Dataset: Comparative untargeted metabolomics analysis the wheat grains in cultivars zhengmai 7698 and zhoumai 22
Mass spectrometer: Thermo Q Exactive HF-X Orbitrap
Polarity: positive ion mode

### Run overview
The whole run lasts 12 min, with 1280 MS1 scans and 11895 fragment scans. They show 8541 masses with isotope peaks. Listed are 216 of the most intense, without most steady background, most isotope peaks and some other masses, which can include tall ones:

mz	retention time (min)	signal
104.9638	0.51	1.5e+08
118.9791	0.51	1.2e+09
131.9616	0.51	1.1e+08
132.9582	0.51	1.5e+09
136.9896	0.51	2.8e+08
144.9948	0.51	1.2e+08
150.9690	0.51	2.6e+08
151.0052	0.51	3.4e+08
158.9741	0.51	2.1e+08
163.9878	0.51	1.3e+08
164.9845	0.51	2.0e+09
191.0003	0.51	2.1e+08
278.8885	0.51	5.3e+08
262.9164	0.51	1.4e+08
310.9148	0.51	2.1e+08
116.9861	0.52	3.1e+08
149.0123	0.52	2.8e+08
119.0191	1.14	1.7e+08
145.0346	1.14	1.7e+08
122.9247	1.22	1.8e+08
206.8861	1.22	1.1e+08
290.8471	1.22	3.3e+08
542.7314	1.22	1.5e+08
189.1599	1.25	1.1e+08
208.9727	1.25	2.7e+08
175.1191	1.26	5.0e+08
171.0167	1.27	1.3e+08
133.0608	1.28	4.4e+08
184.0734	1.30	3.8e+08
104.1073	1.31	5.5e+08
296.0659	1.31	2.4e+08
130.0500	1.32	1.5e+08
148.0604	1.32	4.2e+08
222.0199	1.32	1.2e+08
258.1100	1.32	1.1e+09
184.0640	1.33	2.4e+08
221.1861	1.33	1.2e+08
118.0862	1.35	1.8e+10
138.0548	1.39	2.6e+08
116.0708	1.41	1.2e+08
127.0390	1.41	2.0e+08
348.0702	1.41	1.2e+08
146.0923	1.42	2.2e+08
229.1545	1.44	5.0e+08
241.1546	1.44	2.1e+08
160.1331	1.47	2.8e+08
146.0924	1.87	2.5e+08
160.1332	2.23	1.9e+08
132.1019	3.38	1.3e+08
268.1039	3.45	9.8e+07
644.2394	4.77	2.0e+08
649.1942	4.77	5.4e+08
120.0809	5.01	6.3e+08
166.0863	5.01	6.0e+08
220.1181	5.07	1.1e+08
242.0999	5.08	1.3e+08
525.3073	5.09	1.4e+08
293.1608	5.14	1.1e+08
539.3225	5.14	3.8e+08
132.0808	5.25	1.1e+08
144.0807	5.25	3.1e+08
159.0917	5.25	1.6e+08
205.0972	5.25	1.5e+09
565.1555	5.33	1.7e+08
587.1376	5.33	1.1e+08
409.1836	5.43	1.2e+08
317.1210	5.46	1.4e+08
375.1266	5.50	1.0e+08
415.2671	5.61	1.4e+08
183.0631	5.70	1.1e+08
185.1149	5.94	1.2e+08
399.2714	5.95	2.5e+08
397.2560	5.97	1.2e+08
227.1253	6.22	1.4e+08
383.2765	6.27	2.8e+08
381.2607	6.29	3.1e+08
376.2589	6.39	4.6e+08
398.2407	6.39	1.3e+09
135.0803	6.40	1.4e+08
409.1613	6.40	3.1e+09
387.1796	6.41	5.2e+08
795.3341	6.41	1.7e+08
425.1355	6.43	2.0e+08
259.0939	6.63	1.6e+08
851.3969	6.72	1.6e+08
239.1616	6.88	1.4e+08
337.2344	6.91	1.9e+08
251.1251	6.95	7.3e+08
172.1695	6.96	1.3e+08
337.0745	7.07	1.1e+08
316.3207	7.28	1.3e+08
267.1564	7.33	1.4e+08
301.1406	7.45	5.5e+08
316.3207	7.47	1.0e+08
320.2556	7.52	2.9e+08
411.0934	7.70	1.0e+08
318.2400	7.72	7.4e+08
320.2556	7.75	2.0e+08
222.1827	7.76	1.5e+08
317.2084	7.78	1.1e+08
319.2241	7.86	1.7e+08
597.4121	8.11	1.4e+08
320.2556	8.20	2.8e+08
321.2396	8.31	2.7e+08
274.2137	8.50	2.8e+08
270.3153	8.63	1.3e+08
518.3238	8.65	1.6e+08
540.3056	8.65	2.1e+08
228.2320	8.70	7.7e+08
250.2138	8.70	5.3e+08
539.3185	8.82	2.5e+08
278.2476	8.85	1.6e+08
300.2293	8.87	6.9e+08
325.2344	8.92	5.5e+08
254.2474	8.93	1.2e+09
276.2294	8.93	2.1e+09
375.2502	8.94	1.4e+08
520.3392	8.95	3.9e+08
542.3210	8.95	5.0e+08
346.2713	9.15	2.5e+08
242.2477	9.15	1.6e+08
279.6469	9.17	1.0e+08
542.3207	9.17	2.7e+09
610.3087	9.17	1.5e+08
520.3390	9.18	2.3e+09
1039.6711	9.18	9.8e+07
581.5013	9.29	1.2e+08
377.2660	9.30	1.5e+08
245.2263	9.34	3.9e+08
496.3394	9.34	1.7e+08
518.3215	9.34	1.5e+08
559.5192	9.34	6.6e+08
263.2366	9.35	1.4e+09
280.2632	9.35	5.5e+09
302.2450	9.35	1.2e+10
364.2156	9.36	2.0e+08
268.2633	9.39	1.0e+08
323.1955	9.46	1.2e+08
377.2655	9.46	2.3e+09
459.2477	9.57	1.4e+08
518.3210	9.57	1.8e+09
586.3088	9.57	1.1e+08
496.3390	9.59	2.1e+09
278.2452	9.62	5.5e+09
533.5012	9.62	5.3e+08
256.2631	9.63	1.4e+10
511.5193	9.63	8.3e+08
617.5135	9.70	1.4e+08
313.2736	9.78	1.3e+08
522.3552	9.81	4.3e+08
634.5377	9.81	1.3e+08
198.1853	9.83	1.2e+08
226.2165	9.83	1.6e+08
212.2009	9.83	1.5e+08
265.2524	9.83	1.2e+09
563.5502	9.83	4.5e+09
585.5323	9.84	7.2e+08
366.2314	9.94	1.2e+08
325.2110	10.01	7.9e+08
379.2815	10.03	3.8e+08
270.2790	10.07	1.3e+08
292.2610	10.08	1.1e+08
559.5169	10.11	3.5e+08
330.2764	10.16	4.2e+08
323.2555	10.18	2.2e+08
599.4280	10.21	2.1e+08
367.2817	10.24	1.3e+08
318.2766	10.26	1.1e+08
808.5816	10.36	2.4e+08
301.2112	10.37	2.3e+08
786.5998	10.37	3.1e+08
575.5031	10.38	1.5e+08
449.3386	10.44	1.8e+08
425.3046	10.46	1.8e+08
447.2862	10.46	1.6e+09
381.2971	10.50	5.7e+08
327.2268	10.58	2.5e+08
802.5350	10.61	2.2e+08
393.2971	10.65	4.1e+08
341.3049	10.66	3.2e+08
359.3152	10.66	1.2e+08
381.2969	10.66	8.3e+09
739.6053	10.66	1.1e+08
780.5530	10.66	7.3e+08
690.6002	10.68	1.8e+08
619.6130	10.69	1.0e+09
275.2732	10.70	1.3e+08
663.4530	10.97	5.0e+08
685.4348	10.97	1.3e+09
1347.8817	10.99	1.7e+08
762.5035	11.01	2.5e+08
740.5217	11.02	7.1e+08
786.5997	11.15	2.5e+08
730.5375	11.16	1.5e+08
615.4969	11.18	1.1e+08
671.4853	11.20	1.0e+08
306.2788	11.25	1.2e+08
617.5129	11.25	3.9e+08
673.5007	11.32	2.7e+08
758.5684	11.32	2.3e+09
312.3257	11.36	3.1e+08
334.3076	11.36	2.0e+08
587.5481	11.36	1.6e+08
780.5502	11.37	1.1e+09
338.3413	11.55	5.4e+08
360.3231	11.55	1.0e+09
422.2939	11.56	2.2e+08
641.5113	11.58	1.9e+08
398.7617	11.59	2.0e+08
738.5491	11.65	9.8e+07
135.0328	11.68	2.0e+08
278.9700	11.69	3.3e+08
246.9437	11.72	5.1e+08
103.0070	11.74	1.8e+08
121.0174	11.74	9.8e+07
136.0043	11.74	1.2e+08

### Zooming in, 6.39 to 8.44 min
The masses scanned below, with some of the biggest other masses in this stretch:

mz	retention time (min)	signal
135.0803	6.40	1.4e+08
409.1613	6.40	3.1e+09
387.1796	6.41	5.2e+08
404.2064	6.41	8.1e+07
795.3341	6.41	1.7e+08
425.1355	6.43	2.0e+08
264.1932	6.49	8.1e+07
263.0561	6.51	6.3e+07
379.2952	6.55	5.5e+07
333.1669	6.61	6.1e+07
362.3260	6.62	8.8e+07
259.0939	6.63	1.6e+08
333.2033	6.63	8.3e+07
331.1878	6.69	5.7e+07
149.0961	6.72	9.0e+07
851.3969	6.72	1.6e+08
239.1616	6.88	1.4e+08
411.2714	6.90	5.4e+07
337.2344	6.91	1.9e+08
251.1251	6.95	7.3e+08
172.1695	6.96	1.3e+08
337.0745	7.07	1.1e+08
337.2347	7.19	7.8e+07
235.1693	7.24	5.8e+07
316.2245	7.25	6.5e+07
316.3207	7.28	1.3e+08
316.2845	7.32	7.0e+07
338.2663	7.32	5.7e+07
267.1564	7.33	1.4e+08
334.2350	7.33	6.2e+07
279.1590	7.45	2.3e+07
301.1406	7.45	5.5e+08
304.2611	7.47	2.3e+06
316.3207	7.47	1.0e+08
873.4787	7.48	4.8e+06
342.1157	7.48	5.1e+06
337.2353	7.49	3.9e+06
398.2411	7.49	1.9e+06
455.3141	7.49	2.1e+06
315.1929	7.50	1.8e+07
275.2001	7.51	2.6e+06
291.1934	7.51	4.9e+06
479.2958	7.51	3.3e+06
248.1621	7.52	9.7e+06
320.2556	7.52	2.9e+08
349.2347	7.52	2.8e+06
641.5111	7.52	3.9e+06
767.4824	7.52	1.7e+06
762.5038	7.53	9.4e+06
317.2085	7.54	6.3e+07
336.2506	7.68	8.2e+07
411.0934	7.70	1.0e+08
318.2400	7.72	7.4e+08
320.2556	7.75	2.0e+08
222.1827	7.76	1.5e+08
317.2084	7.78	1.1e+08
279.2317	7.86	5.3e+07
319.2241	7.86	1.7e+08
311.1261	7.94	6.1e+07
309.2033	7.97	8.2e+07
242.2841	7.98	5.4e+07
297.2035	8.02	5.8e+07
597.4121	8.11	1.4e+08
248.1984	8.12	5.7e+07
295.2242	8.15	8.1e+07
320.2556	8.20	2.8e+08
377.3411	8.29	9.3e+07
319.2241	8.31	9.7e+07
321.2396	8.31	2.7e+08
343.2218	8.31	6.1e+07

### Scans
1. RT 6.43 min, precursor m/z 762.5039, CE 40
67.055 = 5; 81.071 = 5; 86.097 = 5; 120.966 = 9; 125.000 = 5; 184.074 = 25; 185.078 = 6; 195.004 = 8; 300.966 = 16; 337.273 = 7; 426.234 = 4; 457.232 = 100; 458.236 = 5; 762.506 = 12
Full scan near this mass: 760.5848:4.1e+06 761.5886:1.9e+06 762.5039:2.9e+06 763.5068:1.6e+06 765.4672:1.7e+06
[M+Na]+ of C41H74NO8P; a weak lead is LNAPE 18:2/N-18:2, CCCCCC=CCC=CCCCCCCCC(=O)NCCOP(=O)(O)OCC(O)COC(=O)CCCCCCCC=CCC=CCCCCC or something close to it. Class: Glycerophospholipids.
Peak formulas, by exact mass: 67.055 C5H7+; 81.071 C6H9+; 86.097 C5H12N+; 195.004 C3H9NaO6P+; 457.232 C21H39NaO7P+; 762.506 C41H74NNaO8P+ precursor

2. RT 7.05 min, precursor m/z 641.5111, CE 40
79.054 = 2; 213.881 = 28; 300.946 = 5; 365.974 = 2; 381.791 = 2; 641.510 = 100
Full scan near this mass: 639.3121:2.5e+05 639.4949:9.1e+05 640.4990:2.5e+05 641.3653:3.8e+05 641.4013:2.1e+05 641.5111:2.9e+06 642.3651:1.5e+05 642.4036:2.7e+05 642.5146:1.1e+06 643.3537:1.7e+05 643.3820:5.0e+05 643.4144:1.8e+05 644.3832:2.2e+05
Reads as inorganic or metal-containing ion.

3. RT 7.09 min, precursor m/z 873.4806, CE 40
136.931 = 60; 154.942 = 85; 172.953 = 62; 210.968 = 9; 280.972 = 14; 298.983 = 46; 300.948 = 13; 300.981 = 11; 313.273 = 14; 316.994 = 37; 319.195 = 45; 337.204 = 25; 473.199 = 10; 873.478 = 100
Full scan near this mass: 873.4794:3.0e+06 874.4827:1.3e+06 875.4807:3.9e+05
No formula scored well. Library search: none.

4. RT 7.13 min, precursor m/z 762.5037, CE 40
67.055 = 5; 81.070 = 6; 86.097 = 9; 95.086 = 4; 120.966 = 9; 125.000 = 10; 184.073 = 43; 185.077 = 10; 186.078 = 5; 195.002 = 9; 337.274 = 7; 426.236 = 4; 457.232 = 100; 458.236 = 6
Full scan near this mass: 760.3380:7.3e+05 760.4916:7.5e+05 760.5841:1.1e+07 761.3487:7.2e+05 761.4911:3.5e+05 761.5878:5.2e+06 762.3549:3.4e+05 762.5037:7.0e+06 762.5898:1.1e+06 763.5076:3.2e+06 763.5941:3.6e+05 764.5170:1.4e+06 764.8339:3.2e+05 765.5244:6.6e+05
Best ion formula, uncertain: C41H74NNaO8P+.
Peak formulas, by exact mass: 67.055 C5H7+; 81.070 C6H9+; 86.097 C5H12N+; 95.086 C7H11+; 195.002 C3H9NaO6P+; 337.274 C21H37O3+; 457.232 C21H39NaO7P+

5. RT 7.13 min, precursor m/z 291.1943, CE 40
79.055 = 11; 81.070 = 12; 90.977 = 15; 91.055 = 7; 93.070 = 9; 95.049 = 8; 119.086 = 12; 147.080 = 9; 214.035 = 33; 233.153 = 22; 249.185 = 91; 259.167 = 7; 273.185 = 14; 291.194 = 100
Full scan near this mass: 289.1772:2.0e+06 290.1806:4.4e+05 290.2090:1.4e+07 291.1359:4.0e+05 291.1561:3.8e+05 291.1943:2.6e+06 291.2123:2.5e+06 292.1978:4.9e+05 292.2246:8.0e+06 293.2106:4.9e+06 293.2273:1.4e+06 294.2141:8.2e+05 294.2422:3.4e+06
Neutral losses: C2H2O to 249.185. Small ions: 119.086 C9H11+, 95.049 C6H7O+, 93.070 C7H9+, 91.055 C7H7+, 81.070 C6H9+, 79.055 C6H7+. No formula scored well. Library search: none. The spectrum may be mixed.

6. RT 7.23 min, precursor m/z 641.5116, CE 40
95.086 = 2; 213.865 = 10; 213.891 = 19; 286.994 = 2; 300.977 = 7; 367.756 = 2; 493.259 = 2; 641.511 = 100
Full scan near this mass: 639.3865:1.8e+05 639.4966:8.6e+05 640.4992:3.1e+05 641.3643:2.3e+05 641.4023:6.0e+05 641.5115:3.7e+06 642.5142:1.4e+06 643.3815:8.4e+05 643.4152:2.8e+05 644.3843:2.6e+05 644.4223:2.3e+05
Reads as inorganic or metal-containing ion.

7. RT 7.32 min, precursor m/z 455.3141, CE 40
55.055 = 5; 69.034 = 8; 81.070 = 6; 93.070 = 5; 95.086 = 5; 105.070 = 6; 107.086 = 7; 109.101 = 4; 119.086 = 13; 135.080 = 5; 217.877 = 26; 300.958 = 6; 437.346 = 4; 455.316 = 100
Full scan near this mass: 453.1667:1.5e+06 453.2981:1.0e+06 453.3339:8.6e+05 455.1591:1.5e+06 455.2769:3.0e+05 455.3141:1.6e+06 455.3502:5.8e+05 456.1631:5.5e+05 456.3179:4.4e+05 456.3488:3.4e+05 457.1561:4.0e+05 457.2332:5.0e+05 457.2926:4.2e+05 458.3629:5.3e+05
Small ions: 119.086 C9H11+, 109.101 C8H13+, 107.086 C8H11+, 105.070 C8H9+, 95.086 C7H11+, 93.070 C7H9+, 81.070 C6H9+, 69.034 C4H5O+, 55.055 C4H7+. No formula scored well. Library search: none. The spectrum may be mixed.

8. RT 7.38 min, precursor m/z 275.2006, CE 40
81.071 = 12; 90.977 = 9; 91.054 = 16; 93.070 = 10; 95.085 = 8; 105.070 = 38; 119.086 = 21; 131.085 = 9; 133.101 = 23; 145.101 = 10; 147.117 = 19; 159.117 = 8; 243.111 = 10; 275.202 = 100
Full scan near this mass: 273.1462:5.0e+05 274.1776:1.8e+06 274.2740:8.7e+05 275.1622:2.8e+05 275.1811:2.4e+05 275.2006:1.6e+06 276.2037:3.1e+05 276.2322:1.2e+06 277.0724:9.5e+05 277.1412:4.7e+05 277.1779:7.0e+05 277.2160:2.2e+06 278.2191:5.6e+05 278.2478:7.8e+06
Ion formula C18H27O2+; adduct and structure open.
Peak formulas, by exact mass: 81.071 C6H9+; 91.054 C7H7+; 93.070 C7H9+; 95.085 C7H11+; 105.070 C8H9+; 119.086 C9H11+; 131.085 C10H11+; 133.101 C10H13+; 145.101 C11H13+; 147.117 C11H15+; 159.117 C12H15+; 275.202 C18H27O2+ precursor

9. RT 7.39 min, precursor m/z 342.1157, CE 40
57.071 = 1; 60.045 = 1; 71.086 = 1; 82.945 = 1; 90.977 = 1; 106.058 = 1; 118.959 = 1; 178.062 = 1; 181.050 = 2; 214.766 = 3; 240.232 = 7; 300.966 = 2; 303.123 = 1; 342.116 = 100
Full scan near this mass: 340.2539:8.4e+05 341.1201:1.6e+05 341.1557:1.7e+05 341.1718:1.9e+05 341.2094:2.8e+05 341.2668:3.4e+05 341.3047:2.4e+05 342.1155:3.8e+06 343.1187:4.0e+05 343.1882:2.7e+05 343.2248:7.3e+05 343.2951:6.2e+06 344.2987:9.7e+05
Small ions: 71.086 C5H11+, 60.045 C2H6NO+, 57.071 C4H9+. No formula scored well. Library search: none.

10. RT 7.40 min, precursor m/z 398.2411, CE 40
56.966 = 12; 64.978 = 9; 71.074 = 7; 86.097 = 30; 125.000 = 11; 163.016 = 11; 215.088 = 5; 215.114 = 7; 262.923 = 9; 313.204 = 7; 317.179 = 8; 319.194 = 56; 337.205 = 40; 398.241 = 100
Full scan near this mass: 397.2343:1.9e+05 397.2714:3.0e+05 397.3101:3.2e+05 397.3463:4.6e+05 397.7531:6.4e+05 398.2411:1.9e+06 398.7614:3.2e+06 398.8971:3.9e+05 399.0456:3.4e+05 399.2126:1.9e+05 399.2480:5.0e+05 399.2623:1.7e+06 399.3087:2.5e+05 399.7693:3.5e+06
Small ions: 86.097 C5H12N+. No formula scored well. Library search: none. The spectrum may be mixed.

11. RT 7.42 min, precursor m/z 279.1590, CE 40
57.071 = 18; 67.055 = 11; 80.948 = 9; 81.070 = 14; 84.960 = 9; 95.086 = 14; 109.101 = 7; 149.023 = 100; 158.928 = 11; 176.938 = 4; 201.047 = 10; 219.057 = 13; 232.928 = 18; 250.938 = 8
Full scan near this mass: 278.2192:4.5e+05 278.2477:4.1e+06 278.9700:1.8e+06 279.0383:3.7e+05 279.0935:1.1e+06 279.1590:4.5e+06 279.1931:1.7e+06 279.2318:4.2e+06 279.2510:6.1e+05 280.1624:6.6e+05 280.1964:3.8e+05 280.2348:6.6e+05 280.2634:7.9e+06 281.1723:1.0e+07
Ion formula C16H23O4+; adduct and structure open.
Possible structures for C16H22O4 [M+H]+ (probability): Dibutyl phthalate, CCCCOC(=O)c1ccccc1C(=O)OCCCC, p=0.10; Diisobutyl phthalate, CC(C)COC(=O)c1ccccc1C(=O)OCC(C)C, p=0.05; none of these, p=0.85
Peak formulas, by exact mass: 57.071 C4H9+; 67.055 C5H7+; 81.070 C6H9+; 95.086 C7H11+; 109.101 C8H13+; 149.023 C8H5O3+

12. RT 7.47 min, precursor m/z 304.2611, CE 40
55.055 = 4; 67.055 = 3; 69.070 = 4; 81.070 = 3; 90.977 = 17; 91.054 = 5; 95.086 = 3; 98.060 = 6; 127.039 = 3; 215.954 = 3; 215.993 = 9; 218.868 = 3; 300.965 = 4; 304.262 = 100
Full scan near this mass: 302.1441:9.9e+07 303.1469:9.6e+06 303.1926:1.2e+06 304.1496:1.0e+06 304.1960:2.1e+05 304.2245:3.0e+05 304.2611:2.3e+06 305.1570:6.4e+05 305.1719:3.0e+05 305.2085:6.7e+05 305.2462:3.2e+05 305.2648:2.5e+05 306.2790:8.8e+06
Ion formula C18H35NNaO+; adduct and structure open. This ion alone may not settle the call.

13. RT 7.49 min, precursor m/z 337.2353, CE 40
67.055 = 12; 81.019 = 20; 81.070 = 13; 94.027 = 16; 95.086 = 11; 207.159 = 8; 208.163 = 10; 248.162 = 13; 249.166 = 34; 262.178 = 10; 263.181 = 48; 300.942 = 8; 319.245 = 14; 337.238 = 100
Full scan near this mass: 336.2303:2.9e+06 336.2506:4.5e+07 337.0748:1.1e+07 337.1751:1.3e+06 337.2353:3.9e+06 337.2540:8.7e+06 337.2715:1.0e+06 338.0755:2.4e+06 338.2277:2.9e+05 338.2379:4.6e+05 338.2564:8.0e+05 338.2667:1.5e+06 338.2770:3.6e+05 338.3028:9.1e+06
Best ion formula, uncertain: C20H33O4+. The call may need more than this one scan. The spectrum may be mixed.
Peak formulas, by exact mass: 67.055 C5H7+; 81.070 C6H9+; 95.086 C7H11+; 207.159 C10H23O4+; 249.166 C19H21+; 337.238 C20H33O4+ precursor

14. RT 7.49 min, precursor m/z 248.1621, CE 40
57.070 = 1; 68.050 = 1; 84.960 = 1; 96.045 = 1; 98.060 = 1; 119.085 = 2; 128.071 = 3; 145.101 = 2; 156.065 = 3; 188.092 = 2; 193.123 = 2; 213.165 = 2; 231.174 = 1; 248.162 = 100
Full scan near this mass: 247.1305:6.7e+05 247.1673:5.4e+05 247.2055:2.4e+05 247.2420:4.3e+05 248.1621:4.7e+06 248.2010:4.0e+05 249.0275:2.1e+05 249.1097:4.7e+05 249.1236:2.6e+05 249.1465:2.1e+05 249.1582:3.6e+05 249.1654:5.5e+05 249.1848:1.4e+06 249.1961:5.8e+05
Small ions: 96.045 C5H6NO+, 68.050 C4H6N+, 57.070 C4H9+. No formula scored well. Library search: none.

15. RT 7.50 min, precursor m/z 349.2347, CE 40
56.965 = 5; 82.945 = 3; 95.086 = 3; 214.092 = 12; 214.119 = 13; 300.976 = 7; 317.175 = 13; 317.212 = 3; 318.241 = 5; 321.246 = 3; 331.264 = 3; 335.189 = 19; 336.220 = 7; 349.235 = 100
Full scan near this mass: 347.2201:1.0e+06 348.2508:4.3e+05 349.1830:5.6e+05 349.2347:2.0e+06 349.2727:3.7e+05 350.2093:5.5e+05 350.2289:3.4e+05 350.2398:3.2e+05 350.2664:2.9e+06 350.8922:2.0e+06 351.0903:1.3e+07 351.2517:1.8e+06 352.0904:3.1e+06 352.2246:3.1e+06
Small ions: 95.086 C7H11+. No formula scored well. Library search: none.

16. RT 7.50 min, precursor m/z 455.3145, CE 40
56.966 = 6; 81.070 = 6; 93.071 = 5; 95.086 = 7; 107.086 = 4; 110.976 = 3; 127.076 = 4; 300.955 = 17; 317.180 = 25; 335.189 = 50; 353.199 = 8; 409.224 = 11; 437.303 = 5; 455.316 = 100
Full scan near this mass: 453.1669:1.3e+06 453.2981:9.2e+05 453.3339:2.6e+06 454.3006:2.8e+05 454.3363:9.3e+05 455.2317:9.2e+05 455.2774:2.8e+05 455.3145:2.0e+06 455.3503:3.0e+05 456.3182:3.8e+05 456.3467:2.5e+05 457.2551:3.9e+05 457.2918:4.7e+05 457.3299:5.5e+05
Small ions: 127.076 C7H11O2+, 107.086 C8H11+, 95.086 C7H11+, 93.071 C7H9+, 81.070 C6H9+. No formula scored well. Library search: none.

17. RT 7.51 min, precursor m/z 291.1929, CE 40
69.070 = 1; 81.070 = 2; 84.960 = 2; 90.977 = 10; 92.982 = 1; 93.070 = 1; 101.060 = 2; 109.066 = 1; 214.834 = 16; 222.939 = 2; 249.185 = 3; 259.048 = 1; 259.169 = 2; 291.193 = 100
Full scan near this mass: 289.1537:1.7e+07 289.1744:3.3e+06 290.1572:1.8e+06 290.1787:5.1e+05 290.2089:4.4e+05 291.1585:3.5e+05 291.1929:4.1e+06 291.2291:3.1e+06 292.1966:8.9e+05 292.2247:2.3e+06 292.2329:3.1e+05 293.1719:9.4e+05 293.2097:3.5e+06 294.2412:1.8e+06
Small ions: 109.066 C7H9O+, 101.060 C5H9O2+, 93.070 C7H9+, 81.070 C6H9+, 69.070 C5H9+. No formula scored well. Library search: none.

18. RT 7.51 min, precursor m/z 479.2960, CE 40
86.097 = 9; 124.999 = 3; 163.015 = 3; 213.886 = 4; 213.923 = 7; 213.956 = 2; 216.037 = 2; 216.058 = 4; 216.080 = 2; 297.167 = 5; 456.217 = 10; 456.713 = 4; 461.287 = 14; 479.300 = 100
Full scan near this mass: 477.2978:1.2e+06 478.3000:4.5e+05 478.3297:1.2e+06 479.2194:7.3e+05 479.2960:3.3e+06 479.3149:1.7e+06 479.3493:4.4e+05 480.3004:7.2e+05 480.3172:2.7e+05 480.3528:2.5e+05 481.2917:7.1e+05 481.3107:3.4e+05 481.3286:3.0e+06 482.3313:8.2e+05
Neutral losses: H2O to 461.287. Small ions: 86.097 C5H12N+. No formula scored well. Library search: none.

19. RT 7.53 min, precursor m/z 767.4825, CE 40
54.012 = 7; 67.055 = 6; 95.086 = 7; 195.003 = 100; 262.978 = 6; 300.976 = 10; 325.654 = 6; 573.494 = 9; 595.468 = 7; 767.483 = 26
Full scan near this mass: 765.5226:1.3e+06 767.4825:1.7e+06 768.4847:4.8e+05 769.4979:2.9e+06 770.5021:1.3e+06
Ion C40H73NaO10P+, likely [M+Na]+ of C40H73O10P; structure open.
Peak formulas, by exact mass: 67.055 C5H7+; 95.086 C7H11+; 195.003 C3H9NaO6P+; 767.483 C40H73NaO10P+ precursor

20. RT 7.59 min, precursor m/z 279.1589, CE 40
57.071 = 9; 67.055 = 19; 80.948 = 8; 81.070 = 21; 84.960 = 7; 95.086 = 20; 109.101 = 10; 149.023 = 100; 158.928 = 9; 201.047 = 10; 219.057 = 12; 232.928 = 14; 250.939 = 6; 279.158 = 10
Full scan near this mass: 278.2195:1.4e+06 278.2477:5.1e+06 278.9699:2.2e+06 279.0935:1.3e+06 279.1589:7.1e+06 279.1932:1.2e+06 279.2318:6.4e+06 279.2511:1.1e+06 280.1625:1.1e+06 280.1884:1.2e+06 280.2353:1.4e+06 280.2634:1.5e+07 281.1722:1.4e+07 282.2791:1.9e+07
Ion C16H23O4+, likely [M+H]+ of C16H22O4; structure open. The spectrum may be mixed.
Peak formulas, by exact mass: 57.071 C4H9+; 67.055 C5H7+; 81.070 C6H9+; 95.086 C7H11+; 109.101 C8H13+; 149.023 C8H5O3+; 279.158 C16H23O4+ precursor

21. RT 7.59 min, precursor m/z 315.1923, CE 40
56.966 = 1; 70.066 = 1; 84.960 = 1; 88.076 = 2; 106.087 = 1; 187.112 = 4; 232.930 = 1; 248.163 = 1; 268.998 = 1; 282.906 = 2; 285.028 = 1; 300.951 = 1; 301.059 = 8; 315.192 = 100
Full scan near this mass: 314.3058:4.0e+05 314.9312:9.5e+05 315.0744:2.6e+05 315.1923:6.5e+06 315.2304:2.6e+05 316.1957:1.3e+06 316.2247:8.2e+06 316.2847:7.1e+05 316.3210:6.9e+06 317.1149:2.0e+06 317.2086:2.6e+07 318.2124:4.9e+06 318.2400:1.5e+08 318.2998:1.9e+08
Small ions: 106.087 C4H12NO2+, 88.076 C4H10NO+, 70.066 C4H8N+. Commonly read as 70.066 (proline immonium), though other structures fit. No formula scored well. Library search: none.

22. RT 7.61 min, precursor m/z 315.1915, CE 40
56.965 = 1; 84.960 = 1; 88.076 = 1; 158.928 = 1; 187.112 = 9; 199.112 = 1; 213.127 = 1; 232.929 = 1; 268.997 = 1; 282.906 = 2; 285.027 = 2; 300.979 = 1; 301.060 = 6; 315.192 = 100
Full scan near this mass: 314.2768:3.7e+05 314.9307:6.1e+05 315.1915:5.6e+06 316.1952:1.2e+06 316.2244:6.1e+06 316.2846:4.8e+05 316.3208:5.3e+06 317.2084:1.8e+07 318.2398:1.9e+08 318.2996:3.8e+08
Small ions: 88.076 C4H10NO+. No formula scored well. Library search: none.

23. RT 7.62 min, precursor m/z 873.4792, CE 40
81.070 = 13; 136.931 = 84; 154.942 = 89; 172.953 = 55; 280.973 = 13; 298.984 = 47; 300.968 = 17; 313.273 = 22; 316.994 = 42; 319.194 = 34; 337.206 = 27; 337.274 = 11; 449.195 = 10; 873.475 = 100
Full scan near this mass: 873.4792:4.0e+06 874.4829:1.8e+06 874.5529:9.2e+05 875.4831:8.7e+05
Small ions: 81.070 C6H9+. No formula scored well. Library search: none.

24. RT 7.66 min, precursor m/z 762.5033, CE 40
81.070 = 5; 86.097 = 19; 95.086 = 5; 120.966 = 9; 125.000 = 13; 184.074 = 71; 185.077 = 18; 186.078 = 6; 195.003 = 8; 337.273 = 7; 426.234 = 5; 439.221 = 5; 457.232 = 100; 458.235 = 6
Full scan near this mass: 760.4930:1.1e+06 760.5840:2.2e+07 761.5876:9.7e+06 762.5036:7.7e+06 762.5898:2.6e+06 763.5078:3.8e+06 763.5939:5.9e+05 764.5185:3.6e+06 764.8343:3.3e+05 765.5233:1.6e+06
Best ion formula, uncertain: C41H74NNaO8P+.
Peak formulas, by exact mass: 81.070 C6H9+; 86.097 C5H12N+; 95.086 C7H11+; 195.003 C3H9NaO6P+; 457.232 C21H39NaO7P+

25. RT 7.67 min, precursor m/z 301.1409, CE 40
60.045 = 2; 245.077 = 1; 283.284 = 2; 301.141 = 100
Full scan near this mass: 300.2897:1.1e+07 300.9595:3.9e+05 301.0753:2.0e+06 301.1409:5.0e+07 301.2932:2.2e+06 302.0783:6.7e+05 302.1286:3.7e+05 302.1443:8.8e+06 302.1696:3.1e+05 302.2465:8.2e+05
Elutes with scan 20, and the two masses fit one molecule, C16H22O4, as [M+H]+ there and [M+Na]+ here. So this ion is probably C16H22NaO4+.

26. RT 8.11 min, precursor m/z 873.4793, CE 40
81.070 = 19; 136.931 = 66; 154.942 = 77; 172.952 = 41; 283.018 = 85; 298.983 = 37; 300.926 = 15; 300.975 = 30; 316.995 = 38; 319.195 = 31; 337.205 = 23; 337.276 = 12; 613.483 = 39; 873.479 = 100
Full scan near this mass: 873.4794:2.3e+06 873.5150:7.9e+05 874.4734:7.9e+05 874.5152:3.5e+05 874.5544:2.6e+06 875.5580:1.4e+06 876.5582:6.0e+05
Small ions: 81.070 C6H9+. No formula scored well. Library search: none.

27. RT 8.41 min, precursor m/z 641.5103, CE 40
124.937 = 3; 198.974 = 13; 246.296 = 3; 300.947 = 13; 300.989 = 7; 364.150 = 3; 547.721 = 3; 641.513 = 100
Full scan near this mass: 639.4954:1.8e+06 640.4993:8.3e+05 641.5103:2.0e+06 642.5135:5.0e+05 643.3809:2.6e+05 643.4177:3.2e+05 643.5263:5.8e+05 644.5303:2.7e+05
Reads as inorganic or metal-containing ion.

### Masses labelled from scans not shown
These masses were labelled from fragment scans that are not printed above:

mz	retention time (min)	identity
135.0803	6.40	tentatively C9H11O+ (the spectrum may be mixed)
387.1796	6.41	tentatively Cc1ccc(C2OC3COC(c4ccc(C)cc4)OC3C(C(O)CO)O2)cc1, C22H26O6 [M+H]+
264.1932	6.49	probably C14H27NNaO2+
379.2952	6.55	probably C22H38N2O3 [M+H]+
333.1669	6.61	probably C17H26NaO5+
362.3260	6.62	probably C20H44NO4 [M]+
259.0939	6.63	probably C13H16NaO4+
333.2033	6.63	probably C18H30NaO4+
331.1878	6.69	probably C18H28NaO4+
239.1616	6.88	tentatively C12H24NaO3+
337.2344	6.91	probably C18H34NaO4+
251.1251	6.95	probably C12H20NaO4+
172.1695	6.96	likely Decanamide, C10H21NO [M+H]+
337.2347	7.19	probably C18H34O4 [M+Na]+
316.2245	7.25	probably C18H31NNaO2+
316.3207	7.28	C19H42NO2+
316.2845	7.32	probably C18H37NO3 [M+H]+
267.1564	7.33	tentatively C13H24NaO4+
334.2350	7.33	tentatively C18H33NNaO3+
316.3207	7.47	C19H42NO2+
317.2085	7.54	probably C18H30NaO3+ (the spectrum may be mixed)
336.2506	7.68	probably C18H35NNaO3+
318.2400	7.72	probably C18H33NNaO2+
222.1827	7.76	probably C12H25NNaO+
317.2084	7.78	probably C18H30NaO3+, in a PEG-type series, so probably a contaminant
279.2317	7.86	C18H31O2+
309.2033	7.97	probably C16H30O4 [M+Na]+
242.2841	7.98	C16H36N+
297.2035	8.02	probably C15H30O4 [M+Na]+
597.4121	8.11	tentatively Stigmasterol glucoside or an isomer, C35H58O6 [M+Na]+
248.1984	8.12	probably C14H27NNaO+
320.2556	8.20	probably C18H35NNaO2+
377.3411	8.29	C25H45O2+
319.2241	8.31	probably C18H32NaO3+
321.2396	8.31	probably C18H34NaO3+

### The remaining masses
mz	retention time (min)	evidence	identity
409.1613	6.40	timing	probably [M+Na]+ of the molecule that gives 387.1796 (C22H26O6)
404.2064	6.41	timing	probably [M+NH4]+ of the molecule that gives 387.1796 (C22H26O6)
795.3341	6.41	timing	probably [2M+Na]+ of the molecule that gives 387.1796 (C22H26O6)
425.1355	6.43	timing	probably [M+K]+ of the molecule that gives 387.1796 (C22H26O6)
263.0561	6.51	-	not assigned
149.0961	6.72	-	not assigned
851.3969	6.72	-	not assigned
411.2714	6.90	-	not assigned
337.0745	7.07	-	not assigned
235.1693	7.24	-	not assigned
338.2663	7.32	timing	probably [M+Na]+ of the molecule that gives 316.2845 (C18H37NO3)
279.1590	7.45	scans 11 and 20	probably C16H22O4 [M+H]+ (the spectrum may be mixed)
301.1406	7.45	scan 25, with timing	probably [M+Na]+ of the molecule that gives 279.1590 (C16H22O4)
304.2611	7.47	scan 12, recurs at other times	probably C18H35NNaO+ (perhaps background, or a peak's tail)
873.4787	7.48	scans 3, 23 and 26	not assigned
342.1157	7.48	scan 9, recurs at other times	not assigned (perhaps background, or a peak's tail)
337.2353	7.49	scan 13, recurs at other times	tentatively C20H33O4+ (the spectrum may be mixed) (perhaps background, or a peak's tail)
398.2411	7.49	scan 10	not assigned
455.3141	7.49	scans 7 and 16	not assigned
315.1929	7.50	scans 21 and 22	not assigned
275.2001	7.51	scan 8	C18H27O2+
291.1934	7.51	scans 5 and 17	not assigned
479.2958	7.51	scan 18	not assigned
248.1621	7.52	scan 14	not assigned
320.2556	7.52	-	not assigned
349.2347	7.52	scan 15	not assigned
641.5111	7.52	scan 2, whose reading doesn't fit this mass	not assigned
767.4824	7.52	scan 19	probably C40H73O10P [M+Na]+
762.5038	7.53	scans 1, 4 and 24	tentatively LNAPE 18:2/N-18:2 or an isomer, C41H74NO8P [M+Na]+
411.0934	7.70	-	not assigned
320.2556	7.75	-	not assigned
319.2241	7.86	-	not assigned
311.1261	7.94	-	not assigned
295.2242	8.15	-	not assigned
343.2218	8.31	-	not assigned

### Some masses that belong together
- At 6.41 min, 5 masses probably come from one molecule, tentatively Cc1ccc(C2OC3COC(c4ccc(C)cc4)OC3C(C(O)CO)O2)cc1 (C22H26O6): 387.1796 [M+H]+, 409.1613 [M+Na]+, 404.2064 [M+NH4]+, 425.1355 [M+K]+ and 795.3341 [2M+Na]+.
- At 7.32 min, 2 masses probably come from one molecule, C18H37NO3: 316.2845 [M+H]+ and 338.2663 [M+Na]+.
- At 7.45 min, 2 masses probably come from one molecule, C16H22O4: 279.1590 [M+H]+ and 301.1406 [M+Na]+.